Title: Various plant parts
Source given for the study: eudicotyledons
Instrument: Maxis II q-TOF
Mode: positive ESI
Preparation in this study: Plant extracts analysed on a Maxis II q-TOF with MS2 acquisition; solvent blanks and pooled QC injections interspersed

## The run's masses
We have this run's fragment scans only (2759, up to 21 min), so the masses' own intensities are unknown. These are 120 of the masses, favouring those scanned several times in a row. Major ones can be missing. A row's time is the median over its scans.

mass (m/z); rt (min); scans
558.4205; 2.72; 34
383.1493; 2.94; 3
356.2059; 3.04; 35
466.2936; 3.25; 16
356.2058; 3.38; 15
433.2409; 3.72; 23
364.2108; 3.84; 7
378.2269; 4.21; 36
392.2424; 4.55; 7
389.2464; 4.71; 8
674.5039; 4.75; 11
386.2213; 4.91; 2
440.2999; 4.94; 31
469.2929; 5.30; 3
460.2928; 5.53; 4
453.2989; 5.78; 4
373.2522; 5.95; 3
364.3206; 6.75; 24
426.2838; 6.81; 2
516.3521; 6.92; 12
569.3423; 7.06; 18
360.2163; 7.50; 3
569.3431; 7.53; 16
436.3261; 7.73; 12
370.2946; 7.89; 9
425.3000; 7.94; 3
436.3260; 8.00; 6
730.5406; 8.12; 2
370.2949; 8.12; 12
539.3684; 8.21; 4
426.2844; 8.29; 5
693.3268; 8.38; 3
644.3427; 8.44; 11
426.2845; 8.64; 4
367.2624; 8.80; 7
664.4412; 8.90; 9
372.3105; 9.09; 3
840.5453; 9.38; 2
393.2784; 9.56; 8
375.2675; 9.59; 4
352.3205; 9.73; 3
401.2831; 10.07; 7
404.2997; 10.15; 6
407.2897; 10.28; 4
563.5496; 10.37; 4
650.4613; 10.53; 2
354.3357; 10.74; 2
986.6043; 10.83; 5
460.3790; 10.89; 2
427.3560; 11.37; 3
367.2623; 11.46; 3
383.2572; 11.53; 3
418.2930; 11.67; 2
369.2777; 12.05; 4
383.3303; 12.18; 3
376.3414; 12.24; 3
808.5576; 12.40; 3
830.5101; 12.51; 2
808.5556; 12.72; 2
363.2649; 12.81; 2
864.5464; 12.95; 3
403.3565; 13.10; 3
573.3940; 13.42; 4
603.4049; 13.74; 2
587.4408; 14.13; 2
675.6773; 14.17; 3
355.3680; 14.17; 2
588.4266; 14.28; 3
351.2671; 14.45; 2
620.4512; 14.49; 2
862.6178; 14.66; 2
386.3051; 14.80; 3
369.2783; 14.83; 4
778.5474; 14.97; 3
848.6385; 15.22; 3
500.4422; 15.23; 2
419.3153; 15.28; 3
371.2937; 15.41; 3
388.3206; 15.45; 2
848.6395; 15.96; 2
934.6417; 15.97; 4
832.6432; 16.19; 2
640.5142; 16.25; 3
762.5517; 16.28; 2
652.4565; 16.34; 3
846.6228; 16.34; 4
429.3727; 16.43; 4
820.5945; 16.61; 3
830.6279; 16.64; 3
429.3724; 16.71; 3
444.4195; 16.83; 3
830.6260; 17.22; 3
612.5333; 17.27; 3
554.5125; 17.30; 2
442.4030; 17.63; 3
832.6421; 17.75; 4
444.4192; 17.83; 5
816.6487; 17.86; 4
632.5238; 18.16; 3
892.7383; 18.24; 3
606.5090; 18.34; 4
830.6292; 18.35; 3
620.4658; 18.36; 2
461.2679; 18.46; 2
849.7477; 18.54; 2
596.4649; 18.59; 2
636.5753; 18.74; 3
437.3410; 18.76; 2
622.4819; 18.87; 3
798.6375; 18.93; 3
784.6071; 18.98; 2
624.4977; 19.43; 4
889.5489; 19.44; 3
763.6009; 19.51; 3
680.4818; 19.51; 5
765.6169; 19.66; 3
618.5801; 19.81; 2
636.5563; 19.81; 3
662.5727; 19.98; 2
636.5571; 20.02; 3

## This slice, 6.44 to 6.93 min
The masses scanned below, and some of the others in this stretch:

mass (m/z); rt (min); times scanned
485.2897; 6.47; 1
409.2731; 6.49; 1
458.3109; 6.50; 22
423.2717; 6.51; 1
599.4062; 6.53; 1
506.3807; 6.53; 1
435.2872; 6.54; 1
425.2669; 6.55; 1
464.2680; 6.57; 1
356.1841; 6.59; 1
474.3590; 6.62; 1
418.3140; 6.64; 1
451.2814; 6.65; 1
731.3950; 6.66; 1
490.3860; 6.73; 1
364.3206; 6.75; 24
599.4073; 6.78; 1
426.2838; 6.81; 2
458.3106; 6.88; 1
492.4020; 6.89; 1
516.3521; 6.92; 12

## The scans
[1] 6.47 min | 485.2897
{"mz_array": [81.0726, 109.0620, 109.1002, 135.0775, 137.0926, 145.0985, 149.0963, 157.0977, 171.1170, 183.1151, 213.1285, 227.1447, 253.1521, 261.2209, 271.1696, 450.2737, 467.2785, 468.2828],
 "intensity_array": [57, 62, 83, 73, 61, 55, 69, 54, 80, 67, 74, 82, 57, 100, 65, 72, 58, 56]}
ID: Best ion formula, uncertain: C29H41O6+.

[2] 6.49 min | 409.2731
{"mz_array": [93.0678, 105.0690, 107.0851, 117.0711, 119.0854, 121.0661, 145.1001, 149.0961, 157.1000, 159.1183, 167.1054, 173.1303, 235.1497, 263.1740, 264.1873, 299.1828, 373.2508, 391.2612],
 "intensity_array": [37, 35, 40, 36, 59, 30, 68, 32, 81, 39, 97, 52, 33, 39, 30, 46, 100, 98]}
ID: The ion is C27H37O3+.
Assigned peaks:
- m/z 105.0690 C8H9+
- m/z 107.0851 C8H11+
- m/z 119.0854 C9H11+
- m/z 145.1001 C11H13+
- m/z 149.0961 C10H13O+
- m/z 157.1000 C12H13+
- m/z 167.1054 C10H15O2+
- m/z 264.1873 C20H24+•
- m/z 373.2508 C27H33O+ loss of 2 H2O
- m/z 391.2612 C27H35O2+ loss of H2O

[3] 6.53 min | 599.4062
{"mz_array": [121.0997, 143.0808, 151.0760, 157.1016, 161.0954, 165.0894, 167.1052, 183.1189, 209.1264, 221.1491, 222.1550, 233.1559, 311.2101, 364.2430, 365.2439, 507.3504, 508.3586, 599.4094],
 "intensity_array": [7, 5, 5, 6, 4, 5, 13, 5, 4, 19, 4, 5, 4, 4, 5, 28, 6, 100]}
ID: The ion is C40H55O4+. A better scan would help confirm this.

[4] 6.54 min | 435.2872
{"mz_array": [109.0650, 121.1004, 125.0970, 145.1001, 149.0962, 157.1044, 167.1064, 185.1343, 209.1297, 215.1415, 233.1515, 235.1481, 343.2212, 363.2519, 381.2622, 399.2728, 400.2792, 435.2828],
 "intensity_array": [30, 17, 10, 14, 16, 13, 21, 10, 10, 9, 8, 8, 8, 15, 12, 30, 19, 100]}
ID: Low-mass fragments fit 149.0962 C10H13O+, 145.1001 C11H13+, 109.0650 C7H9O+. Tentative formulas, best first: C22H44O6P+, score 0.25.

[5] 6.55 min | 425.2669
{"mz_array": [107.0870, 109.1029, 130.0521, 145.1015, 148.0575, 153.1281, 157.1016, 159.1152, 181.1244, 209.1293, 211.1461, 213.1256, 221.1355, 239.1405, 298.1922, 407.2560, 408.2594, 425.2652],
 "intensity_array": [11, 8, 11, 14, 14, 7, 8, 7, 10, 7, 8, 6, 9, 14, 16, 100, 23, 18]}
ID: Best ion formula, uncertain: C27H37O4+.
Assigned peaks:
- m/z 145.1015 C11H13+
- m/z 157.1016 C12H13+
- m/z 213.1256 C15H17O+
- m/z 298.1922 C20H26O2+•
- m/z 407.2560 C27H35O3+ loss of H2O
- m/z 425.2652 precursor

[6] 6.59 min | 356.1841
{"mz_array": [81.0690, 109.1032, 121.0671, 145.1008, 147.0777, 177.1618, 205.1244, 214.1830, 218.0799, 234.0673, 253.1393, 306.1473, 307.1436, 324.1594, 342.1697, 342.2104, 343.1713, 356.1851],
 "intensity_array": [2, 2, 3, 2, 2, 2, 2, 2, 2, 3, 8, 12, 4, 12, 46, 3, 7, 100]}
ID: The ion is C21H26NO4+.
Assigned peaks:
- m/z 81.0690 C6H9+
- m/z 145.1008 C11H13+
- m/z 218.0799 C12H12NO3+
- m/z 306.1473 C20H20NO2+
- m/z 324.1594 C20H22NO3+ loss of CH4O
- m/z 342.1697 C20H24NO4+ loss of CH2
- m/z 356.1851 precursor

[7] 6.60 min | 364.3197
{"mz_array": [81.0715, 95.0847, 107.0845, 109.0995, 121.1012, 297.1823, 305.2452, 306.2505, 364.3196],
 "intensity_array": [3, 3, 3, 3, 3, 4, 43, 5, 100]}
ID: C23H42NO2+; most likely C23H42NO2 as [M]+. No structure assigned. A better scan would help confirm this.
Assigned peaks:
- m/z 95.0847 C7H11+
- m/z 107.0845 C8H11+
- m/z 305.2452 C20H33O2+ loss of C3H9N
- m/z 364.3196 precursor

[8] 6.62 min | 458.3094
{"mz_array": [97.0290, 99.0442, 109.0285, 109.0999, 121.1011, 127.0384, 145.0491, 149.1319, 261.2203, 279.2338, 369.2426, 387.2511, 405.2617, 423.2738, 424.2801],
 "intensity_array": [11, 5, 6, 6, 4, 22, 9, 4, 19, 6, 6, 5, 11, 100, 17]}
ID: C24H44NO7+; most likely C24H40O7 as [M+NH4]+. No structure assigned.
Assigned peaks:
- m/z 97.0290 C5H5O2+
- m/z 99.0442 C5H7O2+
- m/z 109.0285 C6H5O2+
- m/z 109.0999 C8H13+
- m/z 127.0384 C6H7O3+
- m/z 145.0491 C6H9O4+
- m/z 261.2203 C18H29O+
- m/z 369.2426 C24H33O3+
- m/z 387.2511 C24H35O4+
- m/z 405.2617 C24H37O5+ loss of 2 H2O + NH3
- m/z 423.2738 C24H39O6+ loss of H2O + NH3

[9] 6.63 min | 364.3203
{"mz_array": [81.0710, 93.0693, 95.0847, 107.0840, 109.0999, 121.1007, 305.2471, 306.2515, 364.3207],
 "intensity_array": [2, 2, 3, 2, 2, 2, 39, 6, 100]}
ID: C23H42NO2+; most likely C23H42NO2 as [M]+. No structure assigned. A better scan would help confirm this.
Assigned peaks:
- m/z 93.0693 C7H9+
- m/z 95.0847 C7H11+
- m/z 109.0999 C8H13+
- m/z 305.2471 C20H33O2+ loss of C3H9N
- m/z 364.3207 precursor

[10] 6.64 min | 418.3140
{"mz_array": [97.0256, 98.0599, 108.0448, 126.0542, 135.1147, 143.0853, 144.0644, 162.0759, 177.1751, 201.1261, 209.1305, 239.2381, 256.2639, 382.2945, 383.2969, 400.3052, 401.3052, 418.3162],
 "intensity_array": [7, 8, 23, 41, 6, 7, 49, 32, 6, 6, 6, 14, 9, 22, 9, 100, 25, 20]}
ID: Best ion formula, uncertain: C22H44NO6+.
Assigned peaks:
- m/z 98.0599 C5H8NO+
- m/z 108.0448 C6H6NO+
- m/z 126.0542 C6H8NO2+
- m/z 143.0853 C11H11+
- m/z 144.0644 C6H10NO3+
- m/z 162.0759 C6H12NO4+
- m/z 201.1261 C14H17O+
- m/z 382.2945 C22H40NO4+ loss of 2 H2O
- m/z 400.3052 C22H42NO5+ loss of H2O
- m/z 418.3162 precursor

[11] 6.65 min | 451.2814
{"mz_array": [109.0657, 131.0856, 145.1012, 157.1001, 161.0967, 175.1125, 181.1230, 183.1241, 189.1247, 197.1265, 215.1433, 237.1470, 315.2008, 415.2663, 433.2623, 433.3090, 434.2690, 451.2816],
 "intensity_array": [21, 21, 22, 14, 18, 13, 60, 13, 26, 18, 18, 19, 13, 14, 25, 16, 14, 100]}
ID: Best ion formula, uncertain: C27H40NaO4+. Another ion of the same compound would help confirm this.

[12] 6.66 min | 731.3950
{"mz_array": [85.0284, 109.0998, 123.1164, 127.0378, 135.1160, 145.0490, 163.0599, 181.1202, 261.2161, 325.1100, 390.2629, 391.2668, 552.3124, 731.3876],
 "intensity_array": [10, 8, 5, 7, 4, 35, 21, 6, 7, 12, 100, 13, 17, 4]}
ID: Low-mass fragments fit 85.0284 C4H5O2+.

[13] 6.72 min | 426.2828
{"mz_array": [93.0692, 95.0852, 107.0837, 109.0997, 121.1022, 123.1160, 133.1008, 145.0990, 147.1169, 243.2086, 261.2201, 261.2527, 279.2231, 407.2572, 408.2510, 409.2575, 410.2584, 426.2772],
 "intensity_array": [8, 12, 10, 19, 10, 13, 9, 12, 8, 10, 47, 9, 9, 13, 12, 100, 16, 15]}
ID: Tentative formulas, best first: C23H40NO6+, score 0.68. If right, neutral C23H36O6, [M+NH4]+. If C23H40NO6+: peaks explained: 409.2575 C23H37O6+, 261.2201 C18H29O+, 95.0852 C7H11+, 93.0692 C7H9+.

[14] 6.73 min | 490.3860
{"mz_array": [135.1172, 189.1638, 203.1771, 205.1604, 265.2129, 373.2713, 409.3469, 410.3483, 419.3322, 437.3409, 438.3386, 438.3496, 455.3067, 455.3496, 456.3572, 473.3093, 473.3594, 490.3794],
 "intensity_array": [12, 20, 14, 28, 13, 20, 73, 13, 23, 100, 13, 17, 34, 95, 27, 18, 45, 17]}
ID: C30H52NO4+; most likely C30H48O4 as [M+NH4]+. No structure assigned.
Assigned peaks:
- m/z 189.1638 C14H21+
- m/z 373.2713 C24H37O3+
- m/z 409.3469 C29H45O+
- m/z 437.3409 C30H45O2+ loss of 2 H2O + NH3
- m/z 438.3496 C30H46O2+•
- m/z 455.3496 C30H47O3+ loss of H2O + NH3
- m/z 456.3572 C30H48O3+•
- m/z 473.3594 C30H49O4+ loss of NH3
Possible structures for C30H48O4 [M+NH4]+ (probability):
- 7% Maslinic acid, CC1(C)CCC2(C(=O)O)CCC3(C)C(=CCC4C5(C)CC(O)C(O)C(C)(C)C5CCC43C)C2C1
- 3% Corosolic acid, CC1CCC2(C(=O)O)CCC3(C)C(=CCC4C5(C)CC(O)C(O)C(C)(C)C5CCC43C)C2C1C
- 90% something else

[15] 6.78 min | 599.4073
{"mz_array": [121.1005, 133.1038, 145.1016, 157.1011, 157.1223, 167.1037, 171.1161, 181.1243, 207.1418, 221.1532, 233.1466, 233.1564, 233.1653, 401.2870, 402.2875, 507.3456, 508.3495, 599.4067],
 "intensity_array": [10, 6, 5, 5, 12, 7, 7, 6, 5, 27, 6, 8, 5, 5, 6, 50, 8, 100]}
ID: Best ion formula, uncertain: C40H55O4+. A better scan would help confirm this.
Assigned peaks:
- m/z 145.1016 C11H13+
- m/z 157.1011 C12H13+
- m/z 157.1223 C9H17O2+
- m/z 171.1161 C13H15+
- m/z 221.1532 C14H21O2+
- m/z 507.3456 C33H47O4+ loss of C7H8
- m/z 599.4067 precursor

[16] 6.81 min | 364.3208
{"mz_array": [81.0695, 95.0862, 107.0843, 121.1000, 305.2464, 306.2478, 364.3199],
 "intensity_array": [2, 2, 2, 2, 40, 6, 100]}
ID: C23H42NO2+; most likely C23H42NO2 as [M]+. No structure assigned.
Assigned peaks:
- m/z 81.0695 C6H9+
- m/z 95.0862 C7H11+
- m/z 107.0843 C8H11+
- m/z 305.2464 C20H33O2+ loss of C3H9N
- m/z 364.3199 precursor

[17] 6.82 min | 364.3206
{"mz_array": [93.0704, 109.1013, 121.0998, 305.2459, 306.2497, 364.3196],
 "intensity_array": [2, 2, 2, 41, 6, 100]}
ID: C23H42NO2+; most likely C23H42NO2 as [M]+. No structure assigned. Likely class: Organonitrogen compounds.
Assigned peaks:
- m/z 93.0704 C7H9+
- m/z 109.1013 C8H13+
- m/z 305.2459 C20H33O2+ loss of C3H9N
- m/z 364.3196 precursor

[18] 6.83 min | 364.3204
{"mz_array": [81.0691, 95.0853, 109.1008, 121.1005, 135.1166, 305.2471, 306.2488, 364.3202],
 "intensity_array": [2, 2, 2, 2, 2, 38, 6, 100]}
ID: C23H42NO2+; most likely C23H42NO2 as [M]+. No structure assigned.
Assigned peaks:
- m/z 81.0691 C6H9+
- m/z 95.0853 C7H11+
- m/z 109.1008 C8H13+
- m/z 305.2471 C20H33O2+ loss of C3H9N
- m/z 364.3202 precursor

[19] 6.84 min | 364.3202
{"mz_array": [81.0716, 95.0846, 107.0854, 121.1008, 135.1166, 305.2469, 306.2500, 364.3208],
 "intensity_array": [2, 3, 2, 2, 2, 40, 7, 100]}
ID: C23H42NO2+; most likely C23H42NO2 as [M]+. No structure assigned. Likely class: Organonitrogen compounds.
Assigned peaks:
- m/z 95.0846 C7H11+
- m/z 107.0854 C8H11+
- m/z 305.2469 C20H33O2+ loss of C3H9N
- m/z 364.3208 precursor

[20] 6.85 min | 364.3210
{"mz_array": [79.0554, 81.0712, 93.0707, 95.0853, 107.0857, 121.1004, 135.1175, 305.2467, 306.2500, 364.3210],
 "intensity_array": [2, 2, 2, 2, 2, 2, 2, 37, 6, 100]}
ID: Best ion formula, uncertain: C23H42NO2+. A better scan would help confirm this.
Assigned peaks:
- m/z 95.0853 C7H11+
- m/z 107.0857 C8H11+
- m/z 305.2467 C20H33O2+ loss of C3H9N
- m/z 364.3210 precursor

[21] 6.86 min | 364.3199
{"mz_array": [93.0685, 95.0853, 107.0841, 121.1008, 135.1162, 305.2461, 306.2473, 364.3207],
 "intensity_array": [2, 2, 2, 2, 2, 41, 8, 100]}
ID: C23H42NO2+; most likely C23H42NO2 as [M]+. No structure assigned.
Assigned peaks:
- m/z 95.0853 C7H11+
- m/z 305.2461 C20H33O2+ loss of C3H9N
- m/z 364.3207 precursor

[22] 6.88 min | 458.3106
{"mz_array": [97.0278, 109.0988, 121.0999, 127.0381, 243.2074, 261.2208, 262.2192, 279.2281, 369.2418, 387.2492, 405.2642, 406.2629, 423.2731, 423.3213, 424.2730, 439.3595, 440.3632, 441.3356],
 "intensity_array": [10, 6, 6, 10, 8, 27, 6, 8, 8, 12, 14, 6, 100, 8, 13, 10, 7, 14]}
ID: C24H44NO7+; most likely C24H40O7 as [M+NH4]+. No structure assigned. A better scan would help confirm this.
Assigned peaks:
- m/z 97.0278 C5H5O2+
- m/z 127.0381 C6H7O3+
- m/z 261.2208 C18H29O+
- m/z 369.2418 C24H33O3+
- m/z 423.2731 C24H39O6+ loss of H2O + NH3

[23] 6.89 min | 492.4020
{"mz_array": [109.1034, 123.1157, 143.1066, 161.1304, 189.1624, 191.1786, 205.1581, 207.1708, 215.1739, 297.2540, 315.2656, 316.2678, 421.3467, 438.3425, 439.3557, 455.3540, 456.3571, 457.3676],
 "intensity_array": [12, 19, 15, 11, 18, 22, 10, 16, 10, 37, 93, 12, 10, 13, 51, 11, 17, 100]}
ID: C30H54NO4+; most likely C30H50O4 as [M+NH4]+. No structure assigned.
Assigned peaks:
- m/z 143.1066 C8H15O2+
- m/z 189.1624 C14H21+
- m/z 191.1786 C14H23+
- m/z 205.1581 C14H21O+
- m/z 315.2656 C22H35O+
- m/z 421.3467 C30H45O+
- m/z 439.3557 C30H47O2+ loss of 2 H2O + NH3
- m/z 456.3571 C30H48O3+•
- m/z 457.3676 C30H49O3+ loss of H2O + NH3

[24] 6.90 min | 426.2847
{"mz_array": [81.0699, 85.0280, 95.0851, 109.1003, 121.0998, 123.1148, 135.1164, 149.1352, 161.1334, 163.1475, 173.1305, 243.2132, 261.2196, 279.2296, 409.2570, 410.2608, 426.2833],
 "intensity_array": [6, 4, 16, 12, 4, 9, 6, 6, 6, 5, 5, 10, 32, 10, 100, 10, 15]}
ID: Best ion formula, uncertain: C23H40NO6+.
Assigned peaks:
- m/z 81.0699 C6H9+
- m/z 85.0280 C4H5O2+
- m/z 95.0851 C7H11+
- m/z 109.1003 C8H13+
- m/z 163.1475 C12H19+
- m/z 261.2196 C18H29O+
- m/z 279.2296 C18H31O2+
- m/z 409.2570 C23H37O6+ loss of NH3
- m/z 426.2833 precursor

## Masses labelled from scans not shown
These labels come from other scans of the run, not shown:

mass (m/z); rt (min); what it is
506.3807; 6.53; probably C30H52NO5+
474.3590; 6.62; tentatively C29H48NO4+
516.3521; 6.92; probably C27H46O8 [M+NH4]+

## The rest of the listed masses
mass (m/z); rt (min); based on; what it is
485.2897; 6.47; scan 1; tentatively C29H41O6+
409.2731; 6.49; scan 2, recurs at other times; C27H37O3+ (perhaps background, or a peak's tail)
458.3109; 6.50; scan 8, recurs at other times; probably C24H40O7 [M+NH4]+ (perhaps background, or a peak's tail)
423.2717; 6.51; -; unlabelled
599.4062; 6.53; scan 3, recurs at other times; probably C40H55O4+ (perhaps background, or a peak's tail)
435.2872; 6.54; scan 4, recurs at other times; unlabelled (perhaps background, or a peak's tail)
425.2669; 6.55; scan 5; tentatively C27H37O4+
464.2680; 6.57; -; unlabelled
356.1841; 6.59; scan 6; C21H26NO4+
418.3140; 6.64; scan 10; tentatively C22H44NO6+
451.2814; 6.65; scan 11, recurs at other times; tentatively C27H40NaO4+ (perhaps background, or a peak's tail)
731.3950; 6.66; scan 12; unlabelled
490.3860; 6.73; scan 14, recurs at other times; probably C30H48O4 [M+NH4]+ (perhaps background, or a peak's tail)
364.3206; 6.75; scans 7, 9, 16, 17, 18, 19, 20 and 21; probably C23H42NO2 [M]+
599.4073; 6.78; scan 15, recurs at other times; tentatively C40H55O4+ (perhaps background, or a peak's tail)
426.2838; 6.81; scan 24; tentatively C23H40NO6+
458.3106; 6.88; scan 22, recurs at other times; probably C24H40O7 [M+NH4]+ (perhaps background, or a peak's tail)
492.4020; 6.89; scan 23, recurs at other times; probably C30H50O4 [M+NH4]+ (perhaps background, or a peak's tail)